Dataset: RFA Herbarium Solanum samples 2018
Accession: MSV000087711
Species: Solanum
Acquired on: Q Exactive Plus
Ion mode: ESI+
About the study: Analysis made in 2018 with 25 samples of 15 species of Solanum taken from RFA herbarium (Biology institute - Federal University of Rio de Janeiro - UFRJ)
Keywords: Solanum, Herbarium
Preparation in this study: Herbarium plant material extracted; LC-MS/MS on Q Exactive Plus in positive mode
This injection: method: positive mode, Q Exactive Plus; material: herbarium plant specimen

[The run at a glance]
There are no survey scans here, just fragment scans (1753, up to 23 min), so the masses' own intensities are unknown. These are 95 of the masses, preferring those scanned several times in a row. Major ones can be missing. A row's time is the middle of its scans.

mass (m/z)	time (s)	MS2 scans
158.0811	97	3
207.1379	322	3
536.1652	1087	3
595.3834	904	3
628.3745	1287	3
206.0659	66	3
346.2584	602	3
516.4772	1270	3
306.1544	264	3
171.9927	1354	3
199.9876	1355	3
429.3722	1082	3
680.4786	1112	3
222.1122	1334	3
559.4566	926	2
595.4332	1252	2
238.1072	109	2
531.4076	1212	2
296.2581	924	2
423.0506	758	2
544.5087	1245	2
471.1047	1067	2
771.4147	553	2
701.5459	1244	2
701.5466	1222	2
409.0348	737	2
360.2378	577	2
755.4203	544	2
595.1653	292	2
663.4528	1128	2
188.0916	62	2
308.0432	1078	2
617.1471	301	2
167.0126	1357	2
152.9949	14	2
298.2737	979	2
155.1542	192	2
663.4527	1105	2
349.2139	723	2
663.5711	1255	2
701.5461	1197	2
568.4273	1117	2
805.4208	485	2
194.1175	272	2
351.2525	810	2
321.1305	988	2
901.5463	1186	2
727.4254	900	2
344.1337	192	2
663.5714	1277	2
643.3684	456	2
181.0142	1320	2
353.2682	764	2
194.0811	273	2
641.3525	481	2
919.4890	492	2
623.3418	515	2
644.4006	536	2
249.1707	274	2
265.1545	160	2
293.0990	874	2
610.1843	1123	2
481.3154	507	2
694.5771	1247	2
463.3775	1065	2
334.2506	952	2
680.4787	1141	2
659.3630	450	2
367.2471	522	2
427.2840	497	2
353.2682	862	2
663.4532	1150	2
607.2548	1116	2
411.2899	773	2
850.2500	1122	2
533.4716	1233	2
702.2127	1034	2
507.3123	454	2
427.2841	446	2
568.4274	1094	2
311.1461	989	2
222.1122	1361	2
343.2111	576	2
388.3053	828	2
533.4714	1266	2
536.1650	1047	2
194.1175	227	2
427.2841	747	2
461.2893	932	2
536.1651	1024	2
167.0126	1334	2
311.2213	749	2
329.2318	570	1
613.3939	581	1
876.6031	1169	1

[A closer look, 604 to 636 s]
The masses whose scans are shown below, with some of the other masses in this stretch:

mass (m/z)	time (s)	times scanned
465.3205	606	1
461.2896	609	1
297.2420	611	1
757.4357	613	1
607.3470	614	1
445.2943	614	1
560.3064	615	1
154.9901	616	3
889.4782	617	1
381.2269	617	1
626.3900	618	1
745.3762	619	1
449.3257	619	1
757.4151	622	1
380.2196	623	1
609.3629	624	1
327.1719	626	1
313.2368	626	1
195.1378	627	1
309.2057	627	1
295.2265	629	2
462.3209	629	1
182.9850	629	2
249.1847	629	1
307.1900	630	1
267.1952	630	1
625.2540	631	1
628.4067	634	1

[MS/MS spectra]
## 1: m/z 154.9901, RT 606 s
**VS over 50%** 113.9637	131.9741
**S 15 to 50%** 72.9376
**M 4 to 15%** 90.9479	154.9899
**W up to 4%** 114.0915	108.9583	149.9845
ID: Reads as inorganic or metal-containing ion. (p = 0.80)

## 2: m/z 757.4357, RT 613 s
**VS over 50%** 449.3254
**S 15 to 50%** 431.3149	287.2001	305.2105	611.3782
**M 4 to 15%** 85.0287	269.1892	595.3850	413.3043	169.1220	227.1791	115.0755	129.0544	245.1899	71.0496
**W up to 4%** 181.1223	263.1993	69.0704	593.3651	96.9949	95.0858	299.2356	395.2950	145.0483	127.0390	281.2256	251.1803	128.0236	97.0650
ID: Ion C39H65O14+, likely [M+H]+ of C39H64O14; structure open. (p = 0.83). Likely class: Steroids and steroid derivatives.
Assigned peaks: m/z 71.0496 C4H7O+; m/z 85.0287 C4H5O2+; m/z 115.0755 C6H11O2+; m/z 129.0544 C6H9O3+; m/z 169.1220 C10H17O2+; m/z 227.1791 C17H23+; m/z 245.1899 C17H25O+; m/z 269.1892 C19H25O+; m/z 287.2001 C19H27O2+; m/z 305.2105 C19H29O3+; m/z 413.3043 C27H41O3+; m/z 431.3149 C27H43O4+; m/z 449.3254 C27H45O5+; m/z 595.3850 C33H55O9+ (loss of C6H10O5); m/z 611.3782 C33H55O10+ (loss of C6H10O4)

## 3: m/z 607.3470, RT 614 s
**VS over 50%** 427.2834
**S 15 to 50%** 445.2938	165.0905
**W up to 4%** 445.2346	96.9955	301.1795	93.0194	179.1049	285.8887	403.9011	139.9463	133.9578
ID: Composition C33H51O10+; not identified further. (p = 0.96). Likely class: Steroids and steroid derivatives.
Assigned peaks: m/z 165.0905 C10H13O2+; m/z 427.2834 C27H39O4+ (loss of C6H12O6); m/z 445.2938 C27H41O5+ (loss of C6H10O5)

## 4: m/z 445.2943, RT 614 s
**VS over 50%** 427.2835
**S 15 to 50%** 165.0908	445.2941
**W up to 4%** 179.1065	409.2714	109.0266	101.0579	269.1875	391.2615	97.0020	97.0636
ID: Composition C27H41O5+; not identified further. (p = 1.00).
Ranked candidates for C27H40O5 [M+H]+: CC1COC2(OC3CC4C5CC(=O)C6CC(O)CCC6(C)C5CCC4(C)C3C2C)C(=O)C1 (7%); CC1COC2(OC3CC4C5CCC6CC(O)CCC6(C)C5CC(=O)C4(C)C3C2C)C(=O)C1 (7%); none of these (86%)
Assigned peaks: m/z 165.0908 C10H13O2+; m/z 427.2835 C27H39O4+ (loss of H2O); m/z 445.2941 precursor

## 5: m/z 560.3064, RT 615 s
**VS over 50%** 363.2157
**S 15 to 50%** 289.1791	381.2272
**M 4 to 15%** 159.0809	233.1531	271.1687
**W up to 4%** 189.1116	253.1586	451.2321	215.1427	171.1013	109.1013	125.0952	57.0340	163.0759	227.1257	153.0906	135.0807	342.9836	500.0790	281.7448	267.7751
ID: Ion C27H46NO11+, likely [M+NH4]+ of C27H42O11; structure open. (p = 0.98).
Assigned peaks: m/z 159.0809 C11H11O+; m/z 233.1531 C15H21O2+; m/z 271.1687 C18H23O2+; m/z 289.1791 C18H25O3+; m/z 363.2157 C21H31O5+ (loss of C6H15NO6); m/z 381.2272 C21H33O6+ (loss of C6H13NO5)

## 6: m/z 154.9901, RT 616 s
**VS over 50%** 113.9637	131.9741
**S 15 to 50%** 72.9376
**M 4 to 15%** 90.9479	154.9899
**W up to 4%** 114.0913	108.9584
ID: Reads as inorganic or metal-containing ion. (p = 0.80)

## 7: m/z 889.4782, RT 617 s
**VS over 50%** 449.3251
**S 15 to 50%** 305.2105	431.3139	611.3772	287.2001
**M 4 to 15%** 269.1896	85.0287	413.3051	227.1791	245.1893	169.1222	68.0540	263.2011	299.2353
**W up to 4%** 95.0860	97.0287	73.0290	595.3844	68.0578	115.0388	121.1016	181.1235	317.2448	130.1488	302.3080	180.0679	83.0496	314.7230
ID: Ion C44H73O18+, likely [M+H]+ of C44H72O18; structure open. (p = 0.82). Likely class: Steroids and steroid derivatives.
Assigned peaks: m/z 85.0287 C4H5O2+; m/z 169.1222 C10H17O2+; m/z 227.1791 C17H23+; m/z 245.1893 C17H25O+; m/z 263.2011 C17H27O2+; m/z 269.1896 C19H25O+; m/z 287.2001 C19H27O2+; m/z 305.2105 C19H29O3+; m/z 413.3051 C27H41O3+; m/z 431.3139 C27H43O4+; m/z 449.3251 C27H45O5+; m/z 611.3772 C33H55O10+

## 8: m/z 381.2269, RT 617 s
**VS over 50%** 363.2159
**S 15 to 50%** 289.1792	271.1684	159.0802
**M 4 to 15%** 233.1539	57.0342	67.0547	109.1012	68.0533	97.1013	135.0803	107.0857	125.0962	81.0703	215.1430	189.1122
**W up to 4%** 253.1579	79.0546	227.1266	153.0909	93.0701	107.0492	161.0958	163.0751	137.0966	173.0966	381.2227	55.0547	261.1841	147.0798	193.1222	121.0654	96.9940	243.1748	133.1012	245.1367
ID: Composition C21H33O6+; not identified further. (p = 0.92).
Assigned peaks: m/z 57.0342 C3H5O+; m/z 67.0547 C5H7+; m/z 81.0703 C6H9+; m/z 97.1013 C7H13+; m/z 107.0857 C8H11+; m/z 109.1012 C8H13+; m/z 125.0962 C8H13O+; m/z 135.0803 C9H11O+; m/z 159.0802 C11H11O+; m/z 189.1122 C9H17O4+ (loss of C12H16O2); m/z 215.1430 C15H19O+ (loss of C6H14O5); m/z 233.1539 C15H21O2+ (loss of C6H12O4); m/z 271.1684 C18H23O2+; m/z 289.1792 C18H25O3+ (loss of C3H8O3); m/z 363.2159 C21H31O5+ (loss of H2O); m/z 381.2227 precursor

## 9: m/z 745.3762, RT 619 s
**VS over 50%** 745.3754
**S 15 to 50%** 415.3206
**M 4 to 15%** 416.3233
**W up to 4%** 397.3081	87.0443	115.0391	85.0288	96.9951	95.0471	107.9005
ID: Fragments with one fitting formula: 115.0391 C5H7O3+, 87.0443 C4H7O2+, 85.0288 C4H5O2+.

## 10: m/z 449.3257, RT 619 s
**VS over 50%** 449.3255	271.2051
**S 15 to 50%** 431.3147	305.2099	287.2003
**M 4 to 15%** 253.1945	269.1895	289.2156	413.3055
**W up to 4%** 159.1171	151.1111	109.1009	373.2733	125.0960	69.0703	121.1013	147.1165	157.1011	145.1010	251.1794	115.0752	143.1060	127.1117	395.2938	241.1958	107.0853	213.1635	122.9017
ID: Composition C27H45O5+; not identified further. (p = 0.99).
Assigned peaks: m/z 69.0703 C5H9+; m/z 109.1009 C8H13+; m/z 121.1013 C9H13+; m/z 125.0960 C8H13O+; m/z 147.1165 C11H15+; m/z 151.1111 C10H15O+; m/z 159.1171 C12H15+; m/z 271.2051 C19H27O+ (loss of C8H18O4); m/z 287.2003 C19H27O2+ (loss of C8H18O3); m/z 289.2156 C19H29O2+ (loss of C8H16O3); m/z 305.2099 C19H29O3+ (loss of C8H16O2); m/z 373.2733 C24H37O3+ (loss of C3H8O2); m/z 413.3055 C27H41O3+ (loss of 2 H2O); m/z 431.3147 C27H43O4+ (loss of H2O); m/z 449.3255 precursor

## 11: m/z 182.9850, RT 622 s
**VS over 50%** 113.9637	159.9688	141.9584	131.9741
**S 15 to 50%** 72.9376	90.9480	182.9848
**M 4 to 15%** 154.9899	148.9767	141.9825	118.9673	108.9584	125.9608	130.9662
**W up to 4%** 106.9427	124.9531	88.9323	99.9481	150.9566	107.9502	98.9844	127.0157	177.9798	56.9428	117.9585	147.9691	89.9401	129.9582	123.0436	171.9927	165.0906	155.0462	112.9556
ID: Reads as inorganic or metal-containing ion. (p = 0.80)

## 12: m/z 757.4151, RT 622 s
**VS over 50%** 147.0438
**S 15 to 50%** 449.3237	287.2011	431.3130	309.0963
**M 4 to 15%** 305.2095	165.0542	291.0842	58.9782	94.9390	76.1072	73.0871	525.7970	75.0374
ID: Best ion formula, uncertain: C42H61O12+. (p = 0.89).
Assigned peaks: m/z 147.0438 C9H7O2+; m/z 165.0542 C9H9O3+; m/z 287.2011 C19H27O2+; m/z 309.0963 C15H17O7+

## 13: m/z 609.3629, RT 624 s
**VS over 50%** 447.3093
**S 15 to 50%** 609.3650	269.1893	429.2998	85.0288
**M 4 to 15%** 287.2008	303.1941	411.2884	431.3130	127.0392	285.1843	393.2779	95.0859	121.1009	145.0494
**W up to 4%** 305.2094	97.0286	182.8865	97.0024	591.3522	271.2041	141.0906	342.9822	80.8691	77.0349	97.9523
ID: Ion C33H53O10+, likely [M+H]+ of C33H52O10; structure open. (p = 0.83). Likely class: Steroids and steroid derivatives.
Assigned peaks: m/z 85.0288 C4H5O2+; m/z 95.0859 C7H11+; m/z 121.1009 C9H13+; m/z 127.0392 C6H7O3+; m/z 145.0494 C6H9O4+; m/z 269.1893 C19H25O+; m/z 285.1843 C19H25O2+; m/z 287.2008 C19H27O2+; m/z 411.2884 C27H39O3+ (loss of C6H14O7); m/z 429.2998 C27H41O4+ (loss of C6H12O6); m/z 447.3093 C27H43O5+ (loss of C6H10O5); m/z 609.3650 precursor

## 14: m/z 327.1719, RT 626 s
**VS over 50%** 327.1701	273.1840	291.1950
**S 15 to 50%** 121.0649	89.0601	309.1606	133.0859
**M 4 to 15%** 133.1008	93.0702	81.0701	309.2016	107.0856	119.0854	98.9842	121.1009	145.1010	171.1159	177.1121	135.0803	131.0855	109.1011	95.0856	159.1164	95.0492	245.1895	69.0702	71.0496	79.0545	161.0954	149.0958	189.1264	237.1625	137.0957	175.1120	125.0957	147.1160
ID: Best ion formula, uncertain: C18H28ClO3+. (p = 0.78).
Assigned peaks: m/z 69.0702 C5H9+; m/z 71.0496 C4H7O+; m/z 79.0545 C6H7+; m/z 81.0701 C6H9+; m/z 93.0702 C7H9+; m/z 95.0492 C6H7O+; m/z 95.0856 C7H11+; m/z 98.9842 CH4ClO3+; m/z 107.0856 C8H11+; m/z 109.1011 C8H13+; m/z 119.0854 C9H11+; m/z 121.0649 C8H9O+; m/z 121.1009 C9H13+; m/z 125.0957 C8H13O+; m/z 131.0855 C10H11+ (loss of C8H17ClO3); m/z 133.1008 C10H13+ (loss of C8H15ClO3); m/z 135.0803 C9H11O+ (loss of C9H17ClO2); m/z 137.0957 C9H13O+ (loss of C9H15ClO2); m/z 145.1010 C11H13+ (loss of C7H15ClO3); m/z 147.1160 C11H15+ (loss of C7H13ClO3); m/z 149.0958 C10H13O+ (loss of C8H15ClO2); m/z 159.1164 C12H15+ (loss of C6H13ClO3); m/z 161.0954 C11H13O+ (loss of C7H15ClO2); m/z 171.1159 C13H15+; m/z 175.1120 C12H15O+ (loss of C6H13ClO2); m/z 189.1264 C13H17O+ (loss of C5H11ClO2); m/z 245.1895 C17H25O+ (loss of CH3ClO2); m/z 273.1840 C18H25O2+; m/z 291.1950 C18H27O3+ (loss of HCl); m/z 309.1606 C18H26ClO2+ (loss of H2O); m/z 327.1701 precursor

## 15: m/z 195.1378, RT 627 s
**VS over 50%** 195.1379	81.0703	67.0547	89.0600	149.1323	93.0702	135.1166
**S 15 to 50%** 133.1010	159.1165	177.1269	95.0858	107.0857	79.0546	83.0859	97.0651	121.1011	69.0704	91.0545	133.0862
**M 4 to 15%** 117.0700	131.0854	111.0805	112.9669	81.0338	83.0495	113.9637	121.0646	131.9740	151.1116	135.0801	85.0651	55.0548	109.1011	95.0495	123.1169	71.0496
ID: Composition C12H19O2+; not identified further. (p = 1.00).
Assigned peaks: m/z 55.0548 C4H7+ (loss of C8H12O2); m/z 67.0547 C5H7+ (loss of C7H12O2); m/z 69.0704 C5H9+ (loss of C7H10O2); m/z 71.0496 C4H7O+ (loss of C8H12O); m/z 79.0546 C6H7+ (loss of C6H12O2); m/z 81.0338 C5H5O+ (loss of C7H14O); m/z 81.0703 C6H9+ (loss of C6H10O2); m/z 83.0495 C5H7O+ (loss of C7H12O); m/z 83.0859 C6H11+ (loss of C6H8O2); m/z 85.0651 C5H9O+ (loss of C7H10O); m/z 91.0545 C7H7+ (loss of C5H12O2); m/z 93.0702 C7H9+ (loss of C5H10O2); m/z 95.0495 C6H7O+ (loss of C6H12O); m/z 95.0858 C7H11+ (loss of C5H8O2); m/z 97.0651 C6H9O+ (loss of C6H10O); m/z 107.0857 C8H11+ (loss of C4H8O2); m/z 109.1011 C8H13+ (loss of C4H6O2); m/z 111.0805 C7H11O+ (loss of C5H8O); m/z 117.0700 C9H9+; m/z 121.0646 C8H9O+ (loss of C4H10O); m/z 121.1011 C9H13+ (loss of C3H6O2); m/z 123.1169 C9H15+ (loss of C3H4O2); m/z 131.0854 C10H11+; m/z 133.1010 C10H13+ (loss of C2H6O2); m/z 135.0801 C9H11O+ (loss of C3H8O); m/z 135.1166 C10H15+ (loss of C2H4O2); m/z 149.1323 C11H17+ (loss of CH2O2); m/z 151.1116 C10H15O+ (loss of C2H4O); m/z 159.1165 C12H15+ (loss of 2 H2O); m/z 177.1269 C12H17O+ (loss of H2O); m/z 195.1379 precursor

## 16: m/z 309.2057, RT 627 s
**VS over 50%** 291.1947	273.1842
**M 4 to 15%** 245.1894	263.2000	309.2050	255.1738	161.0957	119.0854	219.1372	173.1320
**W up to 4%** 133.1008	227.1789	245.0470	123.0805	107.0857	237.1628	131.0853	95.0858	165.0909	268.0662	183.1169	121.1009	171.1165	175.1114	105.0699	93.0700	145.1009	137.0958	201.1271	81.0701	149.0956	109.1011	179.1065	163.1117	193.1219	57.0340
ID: Composition C18H29O4+; not identified further. (p = 1.00).
Assigned peaks: m/z 119.0854 C9H11+ (loss of C9H18O4); m/z 161.0957 C11H13O+ (loss of C7H16O3); m/z 173.1320 C13H17+ (loss of C5H12O4); m/z 219.1372 C14H19O2+ (loss of C4H10O2); m/z 245.1894 C17H25O+ (loss of CH2O2 + H2O); m/z 255.1738 C18H23O+ (loss of 3 H2O); m/z 263.2000 C17H27O2+ (loss of CH2O2); m/z 273.1842 C18H25O2+ (loss of 2 H2O); m/z 291.1947 C18H27O3+ (loss of H2O); m/z 309.2050 precursor

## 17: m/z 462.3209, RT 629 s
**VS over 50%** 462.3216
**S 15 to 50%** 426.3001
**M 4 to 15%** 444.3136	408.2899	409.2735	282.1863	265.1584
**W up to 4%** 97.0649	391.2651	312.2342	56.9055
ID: Best ion formula, uncertain: C27H44NO5+. (p = 0.88).
Assigned peaks: m/z 97.0649 C6H9O+; m/z 408.2899 C27H38NO2+ (loss of 3 H2O); m/z 409.2735 C27H37O3+ (loss of 2 H2O + NH3); m/z 426.3001 C27H40NO3+ (loss of 2 H2O); m/z 462.3216 precursor

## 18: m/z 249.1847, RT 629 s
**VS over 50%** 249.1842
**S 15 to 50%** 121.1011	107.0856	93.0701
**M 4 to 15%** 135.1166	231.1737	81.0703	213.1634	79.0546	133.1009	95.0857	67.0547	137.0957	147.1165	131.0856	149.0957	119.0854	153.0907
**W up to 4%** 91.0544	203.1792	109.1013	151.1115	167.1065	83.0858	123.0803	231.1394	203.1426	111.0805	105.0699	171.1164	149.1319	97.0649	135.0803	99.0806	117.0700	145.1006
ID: Composition C16H25O2+; not identified further. (p = 1.00).
Assigned peaks: m/z 67.0547 C5H7+ (loss of C11H18O2); m/z 79.0546 C6H7+ (loss of C10H18O2); m/z 81.0703 C6H9+ (loss of C10H16O2); m/z 83.0858 C6H11+ (loss of C10H14O2); m/z 91.0544 C7H7+ (loss of C9H18O2); m/z 93.0701 C7H9+ (loss of C9H16O2); m/z 95.0857 C7H11+ (loss of C9H14O2); m/z 97.0649 C6H9O+ (loss of C10H16O); m/z 99.0806 C6H11O+ (loss of C10H14O); m/z 105.0699 C8H9+ (loss of C8H16O2); m/z 107.0856 C8H11+ (loss of C8H14O2); m/z 109.1013 C8H13+ (loss of C8H12O2); m/z 111.0805 C7H11O+ (loss of C9H14O); m/z 119.0854 C9H11+ (loss of C7H14O2); m/z 121.1011 C9H13+ (loss of C7H12O2); m/z 123.0803 C8H11O+ (loss of C8H14O); m/z 131.0856 C10H11+ (loss of C6H14O2); m/z 133.1009 C10H13+ (loss of C6H12O2); m/z 135.0803 C9H11O+ (loss of C7H14O); m/z 135.1166 C10H15+ (loss of C6H10O2); m/z 137.0957 C9H13O+ (loss of C7H12O); m/z 147.1165 C11H15+ (loss of C5H10O2); m/z 149.0957 C10H13O+ (loss of C6H12O); m/z 149.1319 C11H17+ (loss of C5H8O2); m/z 151.1115 C10H15O+ (loss of C6H10O); m/z 153.0907 C9H13O2+ (loss of C7H12); m/z 167.1065 C10H15O2+ (loss of C6H10); m/z 171.1164 C13H15+; m/z 203.1426 C14H19O+ (loss of C2H6O); m/z 203.1792 C15H23+ (loss of CH2O2); m/z 213.1634 C16H21+ (loss of 2 H2O); m/z 231.1737 C16H23O+ (loss of H2O); m/z 249.1842 precursor

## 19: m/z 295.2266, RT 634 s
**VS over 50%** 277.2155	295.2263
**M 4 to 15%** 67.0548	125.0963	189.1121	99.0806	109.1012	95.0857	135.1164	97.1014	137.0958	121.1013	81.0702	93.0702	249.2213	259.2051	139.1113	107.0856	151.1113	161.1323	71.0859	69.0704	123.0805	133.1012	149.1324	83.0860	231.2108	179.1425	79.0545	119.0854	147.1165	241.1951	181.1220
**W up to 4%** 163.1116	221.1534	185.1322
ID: Composition C18H31O3+; not identified further. (p = 1.00).
Assigned peaks: m/z 67.0548 C5H7+; m/z 69.0704 C5H9+; m/z 71.0859 C5H11+; m/z 79.0545 C6H7+; m/z 81.0702 C6H9+; m/z 83.0860 C6H11+; m/z 93.0702 C7H9+; m/z 95.0857 C7H11+; m/z 97.1014 C7H13+ (loss of C11H18O3); m/z 99.0806 C6H11O+ (loss of C12H20O2); m/z 107.0856 C8H11+ (loss of C10H20O3); m/z 109.1012 C8H13+ (loss of C10H18O3); m/z 119.0854 C9H11+ (loss of C9H20O3); m/z 121.1013 C9H13+ (loss of C9H18O3); m/z 123.0805 C8H11O+ (loss of C10H20O2); m/z 125.0963 C8H13O+ (loss of C10H18O2); m/z 133.1012 C10H13+ (loss of C8H18O3); m/z 135.1164 C10H15+ (loss of C8H16O3); m/z 137.0958 C9H13O+ (loss of C9H18O2); m/z 139.1113 C9H15O+ (loss of C9H16O2); m/z 147.1165 C11H15+ (loss of C7H16O3); m/z 149.1324 C11H17+ (loss of C7H14O3); m/z 151.1113 C10H15O+ (loss of C8H16O2); m/z 161.1323 C12H17+ (loss of C6H14O3); m/z 179.1425 C12H19O+ (loss of C6H12O2); m/z 181.1220 C11H17O2+ (loss of C7H14O); m/z 231.2108 C17H27+ (loss of CH2O2 + H2O); m/z 241.1951 C18H25+ (loss of 3 H2O); m/z 249.2213 C17H29O+ (loss of CH2O2); m/z 259.2051 C18H27O+ (loss of 2 H2O); m/z 277.2155 C18H29O2+ (loss of H2O); m/z 295.2263 precursor

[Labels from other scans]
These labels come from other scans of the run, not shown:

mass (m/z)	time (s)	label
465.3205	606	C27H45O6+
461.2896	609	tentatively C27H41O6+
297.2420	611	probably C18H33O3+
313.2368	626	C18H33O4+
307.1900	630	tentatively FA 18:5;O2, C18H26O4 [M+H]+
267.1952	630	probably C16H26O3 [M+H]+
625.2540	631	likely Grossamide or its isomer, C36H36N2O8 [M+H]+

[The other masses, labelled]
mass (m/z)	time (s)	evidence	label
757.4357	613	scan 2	probably C39H64O14 [M+H]+
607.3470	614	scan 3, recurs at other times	C33H51O10+ (perhaps background, or a peak's tail)
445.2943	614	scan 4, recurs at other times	C27H41O5+ (perhaps background, or a peak's tail)
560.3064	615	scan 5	probably C27H42O11 [M+NH4]+
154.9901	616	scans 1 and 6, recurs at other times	probably an inorganic or metal-containing ion (perhaps background, or a peak's tail)
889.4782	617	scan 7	probably C44H72O18 [M+H]+
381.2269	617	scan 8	C21H33O6+
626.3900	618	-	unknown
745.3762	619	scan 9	unknown
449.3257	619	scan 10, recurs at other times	C27H45O5+ (perhaps background, or a peak's tail)
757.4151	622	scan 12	tentatively C42H61O12+
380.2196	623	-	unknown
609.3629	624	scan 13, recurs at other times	probably C33H52O10 [M+H]+ (perhaps background, or a peak's tail)
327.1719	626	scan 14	tentatively C18H28ClO3+
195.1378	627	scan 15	C12H19O2+
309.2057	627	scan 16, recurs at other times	C18H29O4+ (perhaps background, or a peak's tail)
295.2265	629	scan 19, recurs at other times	C18H31O3+ (perhaps background, or a peak's tail)
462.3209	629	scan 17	tentatively C27H44NO5+
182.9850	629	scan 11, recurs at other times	probably an inorganic or metal-containing ion (perhaps background, or a peak's tail)
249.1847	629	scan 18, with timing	probably [M+H-H2O]+ of the molecule that gives 267.1952 (C16H26O3)
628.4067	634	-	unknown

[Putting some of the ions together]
- At 630 s, 2 masses probably come from one molecule, C16H26O3: 267.1952 [M+H]+ and 249.1847 [M+H-H2O]+.